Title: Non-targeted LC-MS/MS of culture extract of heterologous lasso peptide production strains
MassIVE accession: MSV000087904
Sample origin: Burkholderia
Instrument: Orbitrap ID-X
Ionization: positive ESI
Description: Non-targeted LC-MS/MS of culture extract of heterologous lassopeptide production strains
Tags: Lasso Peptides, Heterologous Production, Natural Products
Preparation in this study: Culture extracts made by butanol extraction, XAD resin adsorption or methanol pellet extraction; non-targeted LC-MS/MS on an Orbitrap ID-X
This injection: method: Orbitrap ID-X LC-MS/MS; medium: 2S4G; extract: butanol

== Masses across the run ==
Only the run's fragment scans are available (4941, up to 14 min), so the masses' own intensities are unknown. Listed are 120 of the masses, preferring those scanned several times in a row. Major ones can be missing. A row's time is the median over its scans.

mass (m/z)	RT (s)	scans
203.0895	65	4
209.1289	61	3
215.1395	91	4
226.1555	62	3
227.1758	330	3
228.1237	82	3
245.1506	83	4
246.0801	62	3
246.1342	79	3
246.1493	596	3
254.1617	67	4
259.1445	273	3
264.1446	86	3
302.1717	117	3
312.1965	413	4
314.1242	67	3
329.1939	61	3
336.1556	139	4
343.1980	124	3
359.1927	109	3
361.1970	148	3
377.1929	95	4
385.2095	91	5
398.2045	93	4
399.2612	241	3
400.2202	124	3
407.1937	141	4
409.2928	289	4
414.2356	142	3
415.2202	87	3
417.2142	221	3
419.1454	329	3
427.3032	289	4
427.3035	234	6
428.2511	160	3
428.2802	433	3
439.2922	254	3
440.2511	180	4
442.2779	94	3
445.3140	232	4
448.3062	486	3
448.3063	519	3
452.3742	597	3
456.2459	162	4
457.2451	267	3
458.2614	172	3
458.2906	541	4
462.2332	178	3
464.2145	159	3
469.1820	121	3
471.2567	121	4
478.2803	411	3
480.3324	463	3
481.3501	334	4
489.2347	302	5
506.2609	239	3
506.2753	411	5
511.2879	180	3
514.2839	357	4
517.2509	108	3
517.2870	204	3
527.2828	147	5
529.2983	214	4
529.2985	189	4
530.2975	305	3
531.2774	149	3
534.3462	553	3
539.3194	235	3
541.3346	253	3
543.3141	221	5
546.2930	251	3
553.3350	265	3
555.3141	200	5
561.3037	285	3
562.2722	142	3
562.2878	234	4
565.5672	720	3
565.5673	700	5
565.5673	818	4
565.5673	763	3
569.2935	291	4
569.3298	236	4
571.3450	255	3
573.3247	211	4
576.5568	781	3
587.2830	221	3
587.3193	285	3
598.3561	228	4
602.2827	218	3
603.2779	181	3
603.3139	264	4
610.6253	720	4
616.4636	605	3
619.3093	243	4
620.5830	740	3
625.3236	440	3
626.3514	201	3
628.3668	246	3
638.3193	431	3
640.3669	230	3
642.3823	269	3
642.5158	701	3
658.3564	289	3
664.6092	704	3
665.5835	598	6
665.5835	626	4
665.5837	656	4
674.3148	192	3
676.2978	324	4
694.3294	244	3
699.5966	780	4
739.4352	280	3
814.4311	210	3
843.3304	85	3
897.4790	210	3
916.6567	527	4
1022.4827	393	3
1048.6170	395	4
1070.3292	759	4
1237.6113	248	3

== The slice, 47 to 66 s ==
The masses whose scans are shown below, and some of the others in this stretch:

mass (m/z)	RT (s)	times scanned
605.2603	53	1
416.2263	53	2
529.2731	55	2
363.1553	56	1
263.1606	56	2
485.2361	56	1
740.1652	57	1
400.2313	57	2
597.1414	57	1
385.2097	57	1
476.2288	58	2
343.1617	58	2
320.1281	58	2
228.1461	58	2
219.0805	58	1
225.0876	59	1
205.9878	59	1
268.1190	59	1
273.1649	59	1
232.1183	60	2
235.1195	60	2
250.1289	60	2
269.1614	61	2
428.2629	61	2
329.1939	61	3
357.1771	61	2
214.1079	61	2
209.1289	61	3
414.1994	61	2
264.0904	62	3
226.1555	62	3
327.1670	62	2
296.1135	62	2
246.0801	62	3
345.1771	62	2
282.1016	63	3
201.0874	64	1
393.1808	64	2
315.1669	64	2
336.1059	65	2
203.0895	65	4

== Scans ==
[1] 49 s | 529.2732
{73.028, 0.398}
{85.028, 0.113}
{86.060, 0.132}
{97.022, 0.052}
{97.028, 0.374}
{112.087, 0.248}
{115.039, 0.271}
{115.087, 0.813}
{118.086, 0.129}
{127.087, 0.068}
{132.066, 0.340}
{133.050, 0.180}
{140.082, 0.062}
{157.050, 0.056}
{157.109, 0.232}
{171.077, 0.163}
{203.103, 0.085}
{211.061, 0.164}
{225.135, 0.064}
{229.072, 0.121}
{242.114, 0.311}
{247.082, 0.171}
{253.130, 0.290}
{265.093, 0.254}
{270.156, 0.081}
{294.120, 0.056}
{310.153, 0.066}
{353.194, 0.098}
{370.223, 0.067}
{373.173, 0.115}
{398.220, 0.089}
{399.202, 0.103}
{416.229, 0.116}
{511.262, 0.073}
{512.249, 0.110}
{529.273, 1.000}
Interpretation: Formula candidates: C21H37N8O8+ 0.77; C20H41N4O12+ 0.20. The first would be C21H36N8O8 as [M+H]+. Assuming C21H37N8O8+: assigned product ions: 511.262 C21H35N8O7+, 373.173 C15H25N4O7+, 353.194 C15H25N6O4+, 294.120 C12H16N5O4+, 270.156 C11H20N5O3+, 253.130 C11H17N4O3+, 225.135 C10H17N4O2+, 203.103 C8H15N2O4+, 171.077 C7H11N2O3+, 157.109 C6H13N4O+, 157.050 C7H9O4+, 140.082 C6H10N3O+, 133.050 C5H9O4+, 132.066 C5H10NO3+, 127.087 C6H11N2O+, 118.086 C5H12NO2+, 115.087 C5H11N2O+, 115.039 C5H7O3+, 112.087 C5H10N3+, 97.028 C5H5O2+, 86.060 C4H8NO+, 85.028 C4H5O2+, 73.028 C3H5O2+.

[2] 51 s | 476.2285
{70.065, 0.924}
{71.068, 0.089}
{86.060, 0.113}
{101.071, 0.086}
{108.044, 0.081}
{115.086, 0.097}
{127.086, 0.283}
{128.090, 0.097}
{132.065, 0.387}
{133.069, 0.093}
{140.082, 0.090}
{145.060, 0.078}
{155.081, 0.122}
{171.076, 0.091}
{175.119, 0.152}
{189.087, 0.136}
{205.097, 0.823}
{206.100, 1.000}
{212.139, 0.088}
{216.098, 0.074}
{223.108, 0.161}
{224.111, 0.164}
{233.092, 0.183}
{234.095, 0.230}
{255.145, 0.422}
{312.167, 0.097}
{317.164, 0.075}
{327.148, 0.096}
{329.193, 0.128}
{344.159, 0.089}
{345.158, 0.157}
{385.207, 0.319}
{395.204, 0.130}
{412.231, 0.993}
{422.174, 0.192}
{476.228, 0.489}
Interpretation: Ion C18H34N7O6S+, likely [M+H]+ of C18H33N7O6S; structure open. Class: Polypeptides. This scan alone may not settle the call.
Assigned peaks:
70.065 = C4H8N+
86.060 = C4H8NO+
101.071 = C4H9N2O+
108.044 = C6H6NO+
115.086 = C5H11N2O+
127.086 = C6H11N2O+
132.065 = C5H10NO3+
140.082 = C6H10N3O+
145.060 = C5H9N2O3+
155.081 = C7H11N2O2+
171.076 = C7H11N2O3+
175.119 = C6H15N4O2+
189.087 = C7H13N2O4+
205.097 = C11H13N2O2+
212.139 = C10H18N3O2+
223.108 = C11H15N2O3+
233.092 = C12H13N2O3+
255.145 = C11H19N4O3+
312.167 = C13H22N5O4+
317.164 = C13H25N4O3S+
327.148 = C14H23N4O3S+
329.193 = C13H25N6O4+
395.204 = C17H27N6O5+
412.231 = C17H30N7O5+ (loss of CH4OS)
422.174 = C18H26N6O4S+•
476.228 = C18H34N7O6S+ precursor

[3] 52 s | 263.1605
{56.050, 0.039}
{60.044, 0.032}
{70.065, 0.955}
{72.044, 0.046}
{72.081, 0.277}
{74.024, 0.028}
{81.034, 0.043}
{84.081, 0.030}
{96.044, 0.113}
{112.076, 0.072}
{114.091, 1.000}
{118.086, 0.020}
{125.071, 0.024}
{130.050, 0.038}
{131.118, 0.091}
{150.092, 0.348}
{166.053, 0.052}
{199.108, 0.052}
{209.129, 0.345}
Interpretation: Ion C11H23N2O5+, likely [M+H]+ of C11H22N2O5; structure open.
Assigned peaks:
70.065 = C4H8N+
72.044 = C3H6NO+
72.081 = C4H10N+
81.034 = C5H5O+
96.044 = C5H6NO+
112.076 = C6H10NO+
114.091 = C6H12NO+
131.118 = C6H15N2O+
150.092 = C9H12NO+
199.108 = C9H15N2O3+
209.129 = C11H17N2O2+ (loss of 3 H2O)

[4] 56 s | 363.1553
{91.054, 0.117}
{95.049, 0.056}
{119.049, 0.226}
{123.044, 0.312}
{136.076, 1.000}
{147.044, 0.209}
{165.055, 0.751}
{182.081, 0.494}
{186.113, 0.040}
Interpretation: Composition C18H23N2O6+; not identified further. Class: Carboxylic acids and derivatives.
Assigned peaks:
91.054 = C7H7+
95.049 = C6H7O+
119.049 = C8H7O+
123.044 = C7H7O2+
136.076 = C8H10NO+
147.044 = C9H7O2+
165.055 = C9H9O3+
182.081 = C9H12NO3+

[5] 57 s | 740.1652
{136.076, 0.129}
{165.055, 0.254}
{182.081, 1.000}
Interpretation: By mass alone: 136.076 C8H10NO+. Formula candidates: C29H35NNaO20+ 0.46; C24H39NO23P+ 0.43.

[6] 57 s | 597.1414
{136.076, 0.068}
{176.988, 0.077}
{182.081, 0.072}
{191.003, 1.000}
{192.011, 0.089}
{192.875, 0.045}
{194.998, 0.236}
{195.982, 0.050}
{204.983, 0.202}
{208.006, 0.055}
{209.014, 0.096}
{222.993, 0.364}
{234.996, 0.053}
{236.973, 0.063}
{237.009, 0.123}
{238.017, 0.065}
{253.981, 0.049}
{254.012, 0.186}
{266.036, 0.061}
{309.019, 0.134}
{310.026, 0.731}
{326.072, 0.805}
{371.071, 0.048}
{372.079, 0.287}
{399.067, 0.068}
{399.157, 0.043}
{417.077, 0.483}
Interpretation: Losses from the precursor: C6H12O6 to 417.077. By mass alone: 136.076 C8H10NO+.

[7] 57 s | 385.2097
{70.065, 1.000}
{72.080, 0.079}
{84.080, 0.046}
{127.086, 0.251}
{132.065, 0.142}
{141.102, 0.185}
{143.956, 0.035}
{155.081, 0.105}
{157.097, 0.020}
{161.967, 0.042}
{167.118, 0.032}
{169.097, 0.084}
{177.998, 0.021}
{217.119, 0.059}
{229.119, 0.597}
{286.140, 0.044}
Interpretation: Ion C17H29N4O6+, likely [M+H]+ of C17H28N4O6; structure open.
Assigned peaks:
70.065 = C4H8N+
72.080 = C4H10N+
84.080 = C5H10N+
127.086 = C6H11N2O+
132.065 = C5H10NO3+
141.102 = C7H13N2O+
155.081 = C7H11N2O2+
169.097 = C8H13N2O2+
217.119 = C9H17N2O4+
229.119 = C10H17N2O4+
286.140 = C12H20N3O5+ (loss of C5H9NO)
Chance of each structure for C17H28N4O6 [M+H]+:
CC(C)C(N)C(=O)NCC(=O)N1CCCC1C(=O)N1CC(O)CC1C(=O)O (in silico) 0.19
none of these 0.81

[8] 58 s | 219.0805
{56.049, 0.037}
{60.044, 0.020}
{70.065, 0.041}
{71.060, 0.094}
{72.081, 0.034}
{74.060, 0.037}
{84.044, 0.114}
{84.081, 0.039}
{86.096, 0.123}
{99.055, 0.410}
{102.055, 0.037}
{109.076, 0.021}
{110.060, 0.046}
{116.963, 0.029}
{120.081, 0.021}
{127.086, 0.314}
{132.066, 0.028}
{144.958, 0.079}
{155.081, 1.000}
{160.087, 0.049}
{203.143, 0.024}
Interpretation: Ion C8H15N2O3S+, likely [M+H]+ of C8H14N2O3S; structure open. Class: Carboxylic acids and derivatives.
Assigned peaks:
70.065 = C4H8N+
71.060 = C3H7N2+
84.044 = C4H6NO+
86.096 = C5H12N+
99.055 = C4H7N2O+
110.060 = C6H8NO+
127.086 = C6H11N2O+ (loss of C2H4O2S)
155.081 = C7H11N2O2+ (loss of CH4OS)
Chance of each structure for C8H14N2O3S [M+H]+:
CC1NC(=O)C(CC[S+](C)[O-])NC1=O (in silico) 0.10
none of these 0.90

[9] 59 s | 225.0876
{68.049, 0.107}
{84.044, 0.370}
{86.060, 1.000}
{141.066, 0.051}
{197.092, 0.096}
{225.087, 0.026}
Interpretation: Composition C10H13N2O4+; not identified further. Class: Carboxylic acids and derivatives.
Assigned peaks:
68.049 = C4H6N+
84.044 = C4H6NO+
86.060 = C4H8NO+
141.066 = C6H9N2O2+ (loss of C4H4O2)
197.092 = C9H13N2O3+ (loss of CO)
225.087 = C10H13N2O4+ precursor
Chance of each structure:
O=C(O)CCC1NC(=O)C2CC(O)CN2C1=O as [M+H-H2O]+ (in silico) 0.18
O=C1CC2C(=O)N3CC(O)CC3C(=O)N2C1 as [M+H]+ 0.05
none of these 0.77

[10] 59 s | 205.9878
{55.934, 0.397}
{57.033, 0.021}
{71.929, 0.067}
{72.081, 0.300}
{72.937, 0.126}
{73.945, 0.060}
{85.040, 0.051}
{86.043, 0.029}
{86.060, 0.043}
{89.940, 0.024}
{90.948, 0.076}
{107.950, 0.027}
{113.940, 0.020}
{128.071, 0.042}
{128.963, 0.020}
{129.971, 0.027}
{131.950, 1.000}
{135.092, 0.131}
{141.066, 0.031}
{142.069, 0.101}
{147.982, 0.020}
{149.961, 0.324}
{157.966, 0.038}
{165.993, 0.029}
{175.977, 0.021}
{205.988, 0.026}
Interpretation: Likely inorganic or metal-containing ion.

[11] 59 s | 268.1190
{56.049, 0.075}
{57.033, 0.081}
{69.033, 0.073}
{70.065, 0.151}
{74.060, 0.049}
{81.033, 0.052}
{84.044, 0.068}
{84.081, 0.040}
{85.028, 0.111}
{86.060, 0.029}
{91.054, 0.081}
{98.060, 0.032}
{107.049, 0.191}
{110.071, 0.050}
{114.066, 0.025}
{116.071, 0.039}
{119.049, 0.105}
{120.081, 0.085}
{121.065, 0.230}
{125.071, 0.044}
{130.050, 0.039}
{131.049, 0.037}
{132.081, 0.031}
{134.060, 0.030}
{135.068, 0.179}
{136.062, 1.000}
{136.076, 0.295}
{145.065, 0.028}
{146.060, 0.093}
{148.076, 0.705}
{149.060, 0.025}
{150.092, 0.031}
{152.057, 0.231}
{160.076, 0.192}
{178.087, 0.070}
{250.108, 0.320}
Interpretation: Losses from the precursor: H2O to 250.108, C5H8O4 to 136.076. By mass alone: 136.076 C8H10NO+, 136.062 C5H6N5+, 121.065 C8H9O+, 120.081 C8H10N+, 107.049 C7H7O+, 91.054 C7H7+, 85.028 C4H5O2+, 84.044 C4H6NO+, 81.033 C5H5O+, 70.065 C4H8N+, 69.033 C4H5O+, 57.033 C3H5O+, 56.049 C3H6N+. Possible markers: 136.076 (tyrosine immonium), 136.062 (protonated adenine), 70.065 (proline immonium).

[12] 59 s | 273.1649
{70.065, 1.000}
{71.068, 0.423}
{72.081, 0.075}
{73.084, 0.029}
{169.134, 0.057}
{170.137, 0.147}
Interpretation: By mass alone: 169.134 C9H17N2O+, 72.081 C4H10N+, 70.065 C4H8N+. Possible markers: 70.065 (proline immonium).

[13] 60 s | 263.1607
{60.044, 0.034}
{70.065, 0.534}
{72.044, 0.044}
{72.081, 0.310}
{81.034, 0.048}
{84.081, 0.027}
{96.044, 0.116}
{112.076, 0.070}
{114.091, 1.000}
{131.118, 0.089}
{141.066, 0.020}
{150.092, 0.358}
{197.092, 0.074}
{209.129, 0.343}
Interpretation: Ion C11H23N2O5+, likely [M+H]+ of C11H22N2O5; structure open.
Assigned peaks:
70.065 = C4H8N+
72.044 = C3H6NO+
72.081 = C4H10N+
81.034 = C5H5O+
96.044 = C5H6NO+
112.076 = C6H10NO+
114.091 = C6H12NO+
131.118 = C6H15N2O+
150.092 = C9H12NO+
197.092 = C9H13N2O3+
209.129 = C11H17N2O2+ (loss of 3 H2O)

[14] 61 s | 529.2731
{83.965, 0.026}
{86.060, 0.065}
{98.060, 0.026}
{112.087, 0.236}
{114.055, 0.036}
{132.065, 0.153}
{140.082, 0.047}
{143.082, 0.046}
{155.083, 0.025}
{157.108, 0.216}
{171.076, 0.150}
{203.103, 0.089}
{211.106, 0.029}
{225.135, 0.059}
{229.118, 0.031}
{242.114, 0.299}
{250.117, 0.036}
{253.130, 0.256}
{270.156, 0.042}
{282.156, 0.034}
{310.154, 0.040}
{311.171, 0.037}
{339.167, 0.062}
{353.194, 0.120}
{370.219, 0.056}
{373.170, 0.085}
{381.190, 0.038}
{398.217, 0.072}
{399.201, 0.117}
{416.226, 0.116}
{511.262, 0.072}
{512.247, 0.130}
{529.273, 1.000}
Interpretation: Losses from the precursor: NH3 to 512.247, H2O to 511.262. Formula candidates: C21H37N8O8+ 0.79; C20H41N4O12+ 0.19. The first would be C21H36N8O8 as [M+H]+. Assuming C21H37N8O8+: peaks explained: 512.247 C21H34N7O8+, 511.262 C21H35N8O7+, 416.226 C16H30N7O6+, 353.194 C15H25N6O4+, 339.167 C15H23N4O5+, 310.154 C18H20N3O2+, 253.130 C11H17N4O3+, 242.114 C10H16N3O4+, 229.118 C10H17N2O4+, 225.135 C10H17N4O2+, 203.103 C8H15N2O4+, 171.076 C7H11N2O3+, 157.108 C6H13N4O+, 143.082 C6H11N2O2+, 140.082 C6H10N3O+, 132.065 C5H10NO3+, 114.055 C5H8NO2+, 112.087 C5H10N3+, 98.060 C5H8NO+, 86.060 C4H8NO+.

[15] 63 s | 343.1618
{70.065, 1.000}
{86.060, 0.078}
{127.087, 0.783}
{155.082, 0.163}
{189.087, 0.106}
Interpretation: Ion C14H23N4O6+, likely [M+H]+ of C14H22N4O6; structure open. Class: Carboxylic acids and derivatives.
Assigned peaks:
70.065 = C4H8N+
86.060 = C4H8NO+
127.087 = C6H11N2O+
155.082 = C7H11N2O2+
189.087 = C7H13N2O4+
Chance of each structure for C14H22N4O6 [M+H]+:
NCC(=O)N1CCCC1C(=O)N1CC(O)CC1C(=O)NCC(=O)O (in silico) 0.20
none of these 0.80

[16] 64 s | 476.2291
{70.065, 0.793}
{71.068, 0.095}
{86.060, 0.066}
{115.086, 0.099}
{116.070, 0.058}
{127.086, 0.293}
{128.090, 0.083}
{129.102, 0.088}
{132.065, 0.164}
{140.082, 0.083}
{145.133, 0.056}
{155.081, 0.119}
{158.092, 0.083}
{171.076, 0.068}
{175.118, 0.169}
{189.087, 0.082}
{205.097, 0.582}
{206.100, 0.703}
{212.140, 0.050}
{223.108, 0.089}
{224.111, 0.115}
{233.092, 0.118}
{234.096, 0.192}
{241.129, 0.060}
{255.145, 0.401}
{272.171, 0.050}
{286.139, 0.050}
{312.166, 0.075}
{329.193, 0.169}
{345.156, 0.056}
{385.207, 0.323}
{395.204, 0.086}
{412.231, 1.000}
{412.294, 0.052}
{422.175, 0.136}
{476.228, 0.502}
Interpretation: Ion C18H34N7O6S+, likely [M+H]+ of C18H33N7O6S; structure open. Class: Polypeptides. This scan alone may not settle the call.
Assigned peaks:
70.065 = C4H8N+
86.060 = C4H8NO+
115.086 = C5H11N2O+
116.070 = C5H10NO2+
127.086 = C6H11N2O+
129.102 = C6H13N2O+
132.065 = C5H10NO3+
140.082 = C6H10N3O+
145.133 = C7H17N2O+
155.081 = C7H11N2O2+
171.076 = C7H11N2O3+
175.118 = C6H15N4O2+
189.087 = C7H13N2O4+
205.097 = C11H13N2O2+
212.140 = C10H18N3O2+
223.108 = C11H15N2O3+
233.092 = C12H13N2O3+
241.129 = C10H17N4O3+
255.145 = C11H19N4O3+
286.139 = C12H20N3O5+
312.166 = C13H22N5O4+
329.193 = C13H25N6O4+
395.204 = C17H27N6O5+
412.231 = C17H30N7O5+ (loss of CH4OS)
476.228 = C18H34N7O6S+ precursor

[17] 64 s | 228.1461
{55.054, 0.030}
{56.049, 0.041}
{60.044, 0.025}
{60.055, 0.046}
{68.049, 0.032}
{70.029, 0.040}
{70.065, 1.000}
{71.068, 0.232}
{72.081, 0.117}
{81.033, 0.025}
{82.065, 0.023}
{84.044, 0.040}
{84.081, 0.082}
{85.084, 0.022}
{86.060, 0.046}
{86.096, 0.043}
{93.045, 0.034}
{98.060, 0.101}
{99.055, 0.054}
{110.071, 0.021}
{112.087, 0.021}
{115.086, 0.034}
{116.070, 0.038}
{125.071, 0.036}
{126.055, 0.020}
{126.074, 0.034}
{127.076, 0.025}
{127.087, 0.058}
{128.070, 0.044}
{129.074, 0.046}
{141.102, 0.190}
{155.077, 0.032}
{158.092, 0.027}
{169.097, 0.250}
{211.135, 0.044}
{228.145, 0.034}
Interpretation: Ion C9H18N5O2+, likely [M+H]+ of C9H17N5O2; structure open. This scan alone may not settle the call.
Assigned peaks:
56.049 = C3H6N+
70.029 = C3H4NO+
70.065 = C4H8N+
72.081 = C4H10N+
84.044 = C4H6NO+
84.081 = C5H10N+
86.060 = C4H8NO+
86.096 = C5H12N+
98.060 = C5H8NO+
99.055 = C4H7N2O+
127.087 = C6H11N2O+
128.070 = C6H10NO2+
141.102 = C7H13N2O+ (loss of C2H5N3O)
169.097 = C8H13N2O2+ (loss of CH5N3)
228.145 = C9H18N5O2+ precursor

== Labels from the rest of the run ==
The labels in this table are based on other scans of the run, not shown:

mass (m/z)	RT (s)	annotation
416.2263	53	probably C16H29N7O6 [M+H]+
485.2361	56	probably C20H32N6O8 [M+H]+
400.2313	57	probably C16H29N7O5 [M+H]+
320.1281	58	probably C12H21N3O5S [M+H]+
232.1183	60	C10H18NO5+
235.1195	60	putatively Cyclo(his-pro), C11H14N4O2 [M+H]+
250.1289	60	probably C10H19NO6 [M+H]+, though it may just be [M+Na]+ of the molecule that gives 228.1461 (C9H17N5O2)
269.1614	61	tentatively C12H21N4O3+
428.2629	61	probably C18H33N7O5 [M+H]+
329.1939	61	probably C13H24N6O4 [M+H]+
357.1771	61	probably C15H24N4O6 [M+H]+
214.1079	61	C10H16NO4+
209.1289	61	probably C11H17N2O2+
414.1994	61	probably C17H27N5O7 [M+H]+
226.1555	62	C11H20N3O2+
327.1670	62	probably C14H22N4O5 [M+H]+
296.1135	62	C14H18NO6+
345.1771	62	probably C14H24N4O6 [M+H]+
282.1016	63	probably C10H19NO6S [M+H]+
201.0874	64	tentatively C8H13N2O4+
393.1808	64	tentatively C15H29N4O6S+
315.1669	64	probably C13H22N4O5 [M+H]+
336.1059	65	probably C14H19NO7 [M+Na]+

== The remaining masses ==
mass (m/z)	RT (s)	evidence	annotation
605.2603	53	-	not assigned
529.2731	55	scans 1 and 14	not assigned
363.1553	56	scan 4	C18H23N2O6+
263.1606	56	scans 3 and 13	probably C11H22N2O5 [M+H]+
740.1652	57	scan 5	not assigned
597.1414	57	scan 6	not assigned
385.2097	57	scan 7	probably C17H28N4O6 [M+H]+
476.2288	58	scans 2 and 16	probably C18H33N7O6S [M+H]+
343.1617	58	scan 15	probably C14H22N4O6 [M+H]+
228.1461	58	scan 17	probably C9H17N5O2 [M+H]+
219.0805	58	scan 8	probably C8H14N2O3S [M+H]+
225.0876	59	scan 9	C10H13N2O4+
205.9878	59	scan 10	probably an inorganic or metal-containing ion
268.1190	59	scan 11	not assigned
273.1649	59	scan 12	not assigned
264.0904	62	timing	probably [M+H-H2O]+ of the molecule that gives 282.1016 (C10H19NO6S)
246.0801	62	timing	probably [M+H-2H2O]+ of the molecule that gives 282.1016 (C10H19NO6S)
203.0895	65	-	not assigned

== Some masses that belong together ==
- At 63 s, 3 masses probably come from one molecule, C10H19NO6S: 282.1016 [M+H]+, 264.0904 [M+H-H2O]+ and 246.0801 [M+H-2H2O]+.